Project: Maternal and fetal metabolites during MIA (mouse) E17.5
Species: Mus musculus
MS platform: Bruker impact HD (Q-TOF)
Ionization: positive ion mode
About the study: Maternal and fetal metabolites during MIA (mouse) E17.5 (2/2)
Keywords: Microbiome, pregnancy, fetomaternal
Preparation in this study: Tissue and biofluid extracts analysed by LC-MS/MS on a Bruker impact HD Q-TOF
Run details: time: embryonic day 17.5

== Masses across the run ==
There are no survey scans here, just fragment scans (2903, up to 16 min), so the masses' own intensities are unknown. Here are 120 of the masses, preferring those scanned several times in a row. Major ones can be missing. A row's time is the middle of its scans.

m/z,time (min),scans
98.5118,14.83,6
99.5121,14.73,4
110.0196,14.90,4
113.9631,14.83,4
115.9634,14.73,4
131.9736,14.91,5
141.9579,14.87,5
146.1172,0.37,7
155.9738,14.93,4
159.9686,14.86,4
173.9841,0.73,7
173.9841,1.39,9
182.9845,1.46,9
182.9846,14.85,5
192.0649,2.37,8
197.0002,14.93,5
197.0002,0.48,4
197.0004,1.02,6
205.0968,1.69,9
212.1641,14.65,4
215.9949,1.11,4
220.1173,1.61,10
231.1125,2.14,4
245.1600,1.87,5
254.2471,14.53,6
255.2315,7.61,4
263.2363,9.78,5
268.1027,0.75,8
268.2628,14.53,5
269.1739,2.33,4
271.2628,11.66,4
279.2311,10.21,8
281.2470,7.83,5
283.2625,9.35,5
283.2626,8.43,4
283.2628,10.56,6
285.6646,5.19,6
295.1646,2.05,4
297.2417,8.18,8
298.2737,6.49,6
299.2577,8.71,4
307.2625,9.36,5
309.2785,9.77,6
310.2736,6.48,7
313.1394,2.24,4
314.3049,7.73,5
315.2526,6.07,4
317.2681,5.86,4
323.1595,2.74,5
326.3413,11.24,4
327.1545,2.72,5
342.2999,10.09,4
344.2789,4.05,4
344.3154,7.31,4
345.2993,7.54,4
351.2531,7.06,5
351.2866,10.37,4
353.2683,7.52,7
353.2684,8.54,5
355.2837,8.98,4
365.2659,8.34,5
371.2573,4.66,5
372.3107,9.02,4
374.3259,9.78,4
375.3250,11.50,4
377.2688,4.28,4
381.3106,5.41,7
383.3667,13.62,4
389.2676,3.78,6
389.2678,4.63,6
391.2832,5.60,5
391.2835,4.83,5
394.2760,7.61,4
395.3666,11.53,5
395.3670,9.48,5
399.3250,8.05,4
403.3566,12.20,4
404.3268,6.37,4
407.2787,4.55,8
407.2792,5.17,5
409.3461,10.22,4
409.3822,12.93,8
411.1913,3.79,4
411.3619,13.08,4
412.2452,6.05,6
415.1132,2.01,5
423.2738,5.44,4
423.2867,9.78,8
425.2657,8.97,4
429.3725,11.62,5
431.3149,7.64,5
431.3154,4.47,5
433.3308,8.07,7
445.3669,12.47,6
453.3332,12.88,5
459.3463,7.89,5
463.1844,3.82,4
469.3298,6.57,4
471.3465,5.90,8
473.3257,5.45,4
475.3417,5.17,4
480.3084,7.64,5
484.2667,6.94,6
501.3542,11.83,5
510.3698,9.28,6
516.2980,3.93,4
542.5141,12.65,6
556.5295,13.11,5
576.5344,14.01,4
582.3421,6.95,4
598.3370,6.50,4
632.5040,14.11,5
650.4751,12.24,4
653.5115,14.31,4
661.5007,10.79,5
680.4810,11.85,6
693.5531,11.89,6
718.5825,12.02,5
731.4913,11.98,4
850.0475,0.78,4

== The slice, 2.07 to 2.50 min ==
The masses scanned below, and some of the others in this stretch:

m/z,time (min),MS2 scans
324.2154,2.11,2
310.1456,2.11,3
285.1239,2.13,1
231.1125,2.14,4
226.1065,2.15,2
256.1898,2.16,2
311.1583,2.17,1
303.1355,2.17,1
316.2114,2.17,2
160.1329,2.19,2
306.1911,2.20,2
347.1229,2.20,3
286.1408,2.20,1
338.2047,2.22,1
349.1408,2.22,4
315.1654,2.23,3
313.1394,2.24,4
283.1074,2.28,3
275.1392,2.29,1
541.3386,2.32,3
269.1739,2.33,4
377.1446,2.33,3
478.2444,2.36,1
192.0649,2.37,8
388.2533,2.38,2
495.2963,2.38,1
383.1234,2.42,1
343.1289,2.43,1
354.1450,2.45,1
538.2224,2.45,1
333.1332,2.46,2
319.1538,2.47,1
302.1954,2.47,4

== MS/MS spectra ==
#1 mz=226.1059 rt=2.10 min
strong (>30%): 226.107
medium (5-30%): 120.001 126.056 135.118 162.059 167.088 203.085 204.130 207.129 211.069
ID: Tentative composition C11H16NO4+. A better scan would help confirm this.

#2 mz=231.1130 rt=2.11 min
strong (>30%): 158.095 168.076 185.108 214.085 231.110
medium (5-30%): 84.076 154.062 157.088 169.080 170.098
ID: Neutral losses: CH2O2 to 185.108. C13H15N2O2+; most likely C13H14N2O2 as [M+H]+. No structure assigned.

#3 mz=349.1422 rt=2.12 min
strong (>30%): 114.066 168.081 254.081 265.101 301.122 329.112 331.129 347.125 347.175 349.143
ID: No formula scored well. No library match.

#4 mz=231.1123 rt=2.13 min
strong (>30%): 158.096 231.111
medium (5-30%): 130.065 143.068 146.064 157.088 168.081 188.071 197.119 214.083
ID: C13H15N2O2+; most likely C13H14N2O2 as [M+H]+. No structure assigned. A better scan would help confirm this. (p = 0.74)

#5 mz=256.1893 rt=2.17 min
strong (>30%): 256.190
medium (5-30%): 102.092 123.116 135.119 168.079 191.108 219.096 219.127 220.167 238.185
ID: Neutral losses: 2 H2O to 220.167. Tentative composition C14H26NO3+. A better scan would help confirm this.

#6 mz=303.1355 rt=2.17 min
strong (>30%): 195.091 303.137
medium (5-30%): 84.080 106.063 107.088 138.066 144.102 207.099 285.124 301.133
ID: Neutral losses: H2O to 285.124. Fragments with one fitting formula: 144.102 C7H14NO2+, 84.080 C5H10N+. No formula scored well. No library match.

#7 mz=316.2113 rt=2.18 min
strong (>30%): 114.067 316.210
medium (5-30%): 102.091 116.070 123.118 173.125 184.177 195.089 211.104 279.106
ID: Tentative composition C16H30NO5+.

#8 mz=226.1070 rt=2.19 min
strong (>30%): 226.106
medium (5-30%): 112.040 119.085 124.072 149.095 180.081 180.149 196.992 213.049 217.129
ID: Tentative composition C11H16NO4+. A better scan would help confirm this.

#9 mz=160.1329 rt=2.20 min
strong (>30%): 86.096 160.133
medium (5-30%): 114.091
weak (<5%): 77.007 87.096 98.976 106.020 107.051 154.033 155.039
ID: Neutral losses: C2H6O to 114.091. Tentative composition C8H18NO2+. The call may need more than this one scan. (p = 0.84)

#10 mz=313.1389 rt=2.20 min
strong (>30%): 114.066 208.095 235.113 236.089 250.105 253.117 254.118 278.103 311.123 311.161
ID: Neutral losses: C2H4O2 to 253.117. No formula scored well. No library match.

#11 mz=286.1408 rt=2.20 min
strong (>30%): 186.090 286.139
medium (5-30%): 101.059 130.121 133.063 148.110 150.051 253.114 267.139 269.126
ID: Tentative composition C15H21NNaO3+.

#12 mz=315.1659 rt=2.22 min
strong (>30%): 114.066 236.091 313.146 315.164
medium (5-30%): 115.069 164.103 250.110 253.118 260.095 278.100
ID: No formula scored well. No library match.

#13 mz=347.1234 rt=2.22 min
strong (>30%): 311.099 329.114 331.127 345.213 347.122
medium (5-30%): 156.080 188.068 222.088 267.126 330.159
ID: Tentative composition C17H19N2O6+.

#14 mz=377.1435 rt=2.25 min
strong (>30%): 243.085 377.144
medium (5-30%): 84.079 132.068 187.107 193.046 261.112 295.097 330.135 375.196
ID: [M+H]+ of C17H20N4O6; best candidate, uncertain: Riboflavin, Cc1cc2nc3c(=O)[nH]c(=O)nc-3n(CC(O)C(O)C(O)CO)c2cc1C. A better scan would help confirm this. (p = 0.52).
Candidates for C17H20N4O6 [M+H]+, with the chance of each: Riboflavin, Cc1cc2nc3c(=O)[nH]c(=O)nc-3n(CC(O)C(O)C(O)CO)c2cc1C, p=0.52 | Cc1ccc2c(nc3c(=O)[nH]c(=O)nc-3n2CC(O)C(O)C(O)CO)c1C, p=0.05 | something else, p=0.43

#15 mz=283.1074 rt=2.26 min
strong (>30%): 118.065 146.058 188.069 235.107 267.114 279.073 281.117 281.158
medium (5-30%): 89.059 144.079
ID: Fragments with one fitting formula: 118.065 C8H8N+, 89.059 C4H9O2+. No formula scored well. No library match.

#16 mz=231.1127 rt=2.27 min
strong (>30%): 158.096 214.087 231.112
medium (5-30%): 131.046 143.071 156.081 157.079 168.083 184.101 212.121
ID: Neutral losses: NH3 to 214.087, C2H5NO2 to 156.081. Composition C13H15N2O2+; not identified further.

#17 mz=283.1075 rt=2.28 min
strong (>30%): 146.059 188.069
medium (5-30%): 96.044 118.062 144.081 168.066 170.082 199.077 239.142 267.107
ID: C16H15N2O3+; most likely C16H14N2O3 as [M+H]+. No structure assigned. (p = 0.83)

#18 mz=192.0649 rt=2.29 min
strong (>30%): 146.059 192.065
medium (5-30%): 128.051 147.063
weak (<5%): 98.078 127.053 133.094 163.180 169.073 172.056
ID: Neutral losses: CH2O2 to 146.059. Likely (2-oxo-2,3-dihydro-1H-indol-3-yl)acetic acid, O=C(O)CC1C(O)=Nc2ccccc21 (C10H9NO3, [M+H]+). (p = 0.73). Class: Indoles and derivatives. A better scan would help confirm this.
Candidates for C10H9NO3 [M+H]+, with the chance of each: (2-oxo-2,3-dihydro-1H-indol-3-yl)acetic acid, O=C(O)CC1C(O)=Nc2ccccc21, p=0.73 | 4-hydroxy-1,2-dihydroquinoline-2-carboxylic acid, O=C(O)C1C=C(O)c2ccccc2N1, p=0.03 | something else, p=0.24

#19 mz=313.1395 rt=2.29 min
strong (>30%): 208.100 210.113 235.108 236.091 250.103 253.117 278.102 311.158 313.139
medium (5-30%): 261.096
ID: Neutral losses: H2O + NH3 to 278.102, C2H4O2 to 253.117. Candidate ion formulas, none certain: C14H21N2O6+, score 0.36. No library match.

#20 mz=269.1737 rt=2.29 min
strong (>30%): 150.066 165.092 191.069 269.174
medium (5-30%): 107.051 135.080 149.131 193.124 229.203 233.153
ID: Composition C15H25O4+; not identified further. A better scan would help confirm this.

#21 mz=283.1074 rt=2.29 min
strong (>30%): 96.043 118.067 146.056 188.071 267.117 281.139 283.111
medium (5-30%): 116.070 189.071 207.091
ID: Fragments with one fitting formula: 116.070 C5H10NO2+. No formula scored well. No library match.

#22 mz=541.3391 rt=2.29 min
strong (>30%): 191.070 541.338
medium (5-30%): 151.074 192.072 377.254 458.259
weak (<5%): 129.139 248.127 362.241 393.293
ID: Tentative composition C30H45N4O5+. A better scan would help confirm this. (p = 0.72)

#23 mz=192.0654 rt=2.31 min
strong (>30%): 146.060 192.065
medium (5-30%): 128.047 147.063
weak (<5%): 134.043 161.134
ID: Neutral losses: CH2O2 to 146.060. Likely (2-oxo-2,3-dihydro-1H-indol-3-yl)acetic acid, O=C(O)CC1C(O)=Nc2ccccc21 (C10H9NO3, [M+H]+). A better scan would help confirm this. (p = 0.73).
Candidates for C10H9NO3 [M+H]+, with the chance of each: (2-oxo-2,3-dihydro-1H-indol-3-yl)acetic acid, O=C(O)CC1C(O)=Nc2ccccc21, p=0.73 | 4-hydroxy-1,2-dihydroquinoline-2-carboxylic acid, O=C(O)C1C=C(O)c2ccccc2N1, p=0.03 | something else, p=0.24

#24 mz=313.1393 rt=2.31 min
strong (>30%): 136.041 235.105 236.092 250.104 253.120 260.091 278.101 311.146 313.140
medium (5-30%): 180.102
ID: Neutral losses: H2O + NH3 to 278.101. No formula scored well. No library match.

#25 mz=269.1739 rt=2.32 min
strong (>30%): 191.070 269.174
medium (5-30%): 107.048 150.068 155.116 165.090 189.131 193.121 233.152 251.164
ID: Neutral losses: H2O to 251.164, 2 H2O to 233.152. C15H25O4+; most likely C15H24O4 as [M+H]+. No structure assigned.

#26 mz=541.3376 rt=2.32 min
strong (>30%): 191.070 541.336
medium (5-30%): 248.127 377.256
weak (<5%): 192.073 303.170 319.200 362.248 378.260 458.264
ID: C30H45N4O5+; most likely C30H44N4O5 as [M+H]+. No structure assigned. (p = 0.70)

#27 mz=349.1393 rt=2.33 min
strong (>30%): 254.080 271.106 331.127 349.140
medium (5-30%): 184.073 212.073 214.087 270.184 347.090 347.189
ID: No formula scored well. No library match.

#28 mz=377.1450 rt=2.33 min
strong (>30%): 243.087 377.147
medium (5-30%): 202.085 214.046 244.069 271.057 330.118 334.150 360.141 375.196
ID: No formula scored well. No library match.

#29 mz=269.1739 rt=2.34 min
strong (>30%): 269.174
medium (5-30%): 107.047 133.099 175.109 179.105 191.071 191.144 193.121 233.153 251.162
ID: Neutral losses: H2O to 251.162, 2 H2O to 233.153. No formula scored well. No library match.

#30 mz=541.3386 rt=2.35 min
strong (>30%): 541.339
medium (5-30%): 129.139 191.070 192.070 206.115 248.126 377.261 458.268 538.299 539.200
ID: Tentative composition C30H45N4O5+. A better scan would help confirm this.

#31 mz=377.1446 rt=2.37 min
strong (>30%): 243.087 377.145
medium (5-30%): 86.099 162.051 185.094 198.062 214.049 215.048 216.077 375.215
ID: [M+H]+ of C17H20N4O6; best candidate, uncertain: Riboflavin, Cc1cc2nc3c(=O)[nH]c(=O)nc-3n(CC(O)C(O)C(O)CO)c2cc1C. (p = 0.58).
Candidates for C17H20N4O6 [M+H]+, with the chance of each: Riboflavin, Cc1cc2nc3c(=O)[nH]c(=O)nc-3n(CC(O)C(O)C(O)CO)c2cc1C, p=0.58 | Cc1ccc2c(nc3c(=O)[nH]c(=O)nc-3n2CC(O)C(O)C(O)CO)c1C, p=0.10 | something else, p=0.32

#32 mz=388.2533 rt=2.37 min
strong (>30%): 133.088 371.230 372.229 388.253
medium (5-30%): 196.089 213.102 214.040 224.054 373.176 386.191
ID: Tentative composition C16H38NO9+. The call may need more than this one scan.

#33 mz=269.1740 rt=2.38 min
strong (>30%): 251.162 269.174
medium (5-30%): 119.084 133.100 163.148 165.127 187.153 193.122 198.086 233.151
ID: Neutral losses: H2O to 251.162. Composition C15H25O4+; not identified further.

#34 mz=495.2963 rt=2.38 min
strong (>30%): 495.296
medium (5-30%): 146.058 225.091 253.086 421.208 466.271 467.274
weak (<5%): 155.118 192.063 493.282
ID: Composition C28H39N4O4+; not identified further. A better scan would help confirm this.

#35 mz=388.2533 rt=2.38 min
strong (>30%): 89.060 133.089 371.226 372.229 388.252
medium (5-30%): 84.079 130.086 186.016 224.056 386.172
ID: Neutral losses: NH3 to 371.226. Tentative composition C16H38NO9+.

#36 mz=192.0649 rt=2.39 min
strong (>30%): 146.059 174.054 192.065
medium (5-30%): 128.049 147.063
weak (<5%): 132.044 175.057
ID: Composition C10H10NO3+; not identified further. (p = 1.00) Class: Indoles and derivatives.

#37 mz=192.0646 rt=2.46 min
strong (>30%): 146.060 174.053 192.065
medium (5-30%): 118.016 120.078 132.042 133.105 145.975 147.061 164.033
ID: Neutral losses: H2O to 174.053, CH2O2 to 146.060. C10H10NO3+; most likely C10H9NO3 as [M+H]+. No structure assigned. A better scan would help confirm this. (p = 0.80)

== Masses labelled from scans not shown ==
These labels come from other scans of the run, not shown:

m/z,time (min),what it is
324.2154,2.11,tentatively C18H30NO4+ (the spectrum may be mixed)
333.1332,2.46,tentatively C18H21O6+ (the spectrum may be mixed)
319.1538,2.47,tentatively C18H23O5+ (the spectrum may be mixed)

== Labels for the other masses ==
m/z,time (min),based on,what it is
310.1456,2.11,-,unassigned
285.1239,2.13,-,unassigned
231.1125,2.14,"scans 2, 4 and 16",probably C13H14N2O2 [M+H]+
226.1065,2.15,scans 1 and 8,tentatively C11H16NO4+
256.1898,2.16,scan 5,tentatively C14H26NO3+
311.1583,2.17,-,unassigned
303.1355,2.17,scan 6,unassigned
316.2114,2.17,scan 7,tentatively C16H30NO5+
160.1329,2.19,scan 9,tentatively C8H18NO2+
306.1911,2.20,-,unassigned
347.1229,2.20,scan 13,tentatively C17H19N2O6+
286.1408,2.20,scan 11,tentatively C15H21NNaO3+
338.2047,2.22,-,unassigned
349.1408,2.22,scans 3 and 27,unassigned
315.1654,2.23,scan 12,unassigned
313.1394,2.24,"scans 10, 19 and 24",unassigned
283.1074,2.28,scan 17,probably C16H14N2O3 [M+H]+
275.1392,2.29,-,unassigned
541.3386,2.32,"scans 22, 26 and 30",probably C30H44N4O5 [M+H]+
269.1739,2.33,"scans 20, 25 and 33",probably C15H24O4 [M+H]+
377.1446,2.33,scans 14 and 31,"tentatively Riboflavin, C17H20N4O6 [M+H]+"
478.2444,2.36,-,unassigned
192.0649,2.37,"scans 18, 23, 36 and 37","likely (2-oxo-2,3-dihydro-1H-indol-3-yl)acetic acid, C10H9NO3 [M+H]+"
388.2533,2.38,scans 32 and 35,"tentatively C16H38NO9+, in a PEG-type series, so probably a contaminant"
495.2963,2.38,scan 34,probably C28H39N4O4+
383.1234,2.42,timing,"probably [2M+H]+ of the molecule that gives 192.0649 (likely (2-oxo-2,3-dihydro-1H-indol-3-yl)acetic acid)"
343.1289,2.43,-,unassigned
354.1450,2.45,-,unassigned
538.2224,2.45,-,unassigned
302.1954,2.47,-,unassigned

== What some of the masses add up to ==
- At 2.37 min, 2 masses probably come from one molecule, likely (2-oxo-2,3-dihydro-1H-indol-3-yl)acetic acid (C10H9NO3): 192.0649 [M+H]+ and 383.1234 [2M+H]+.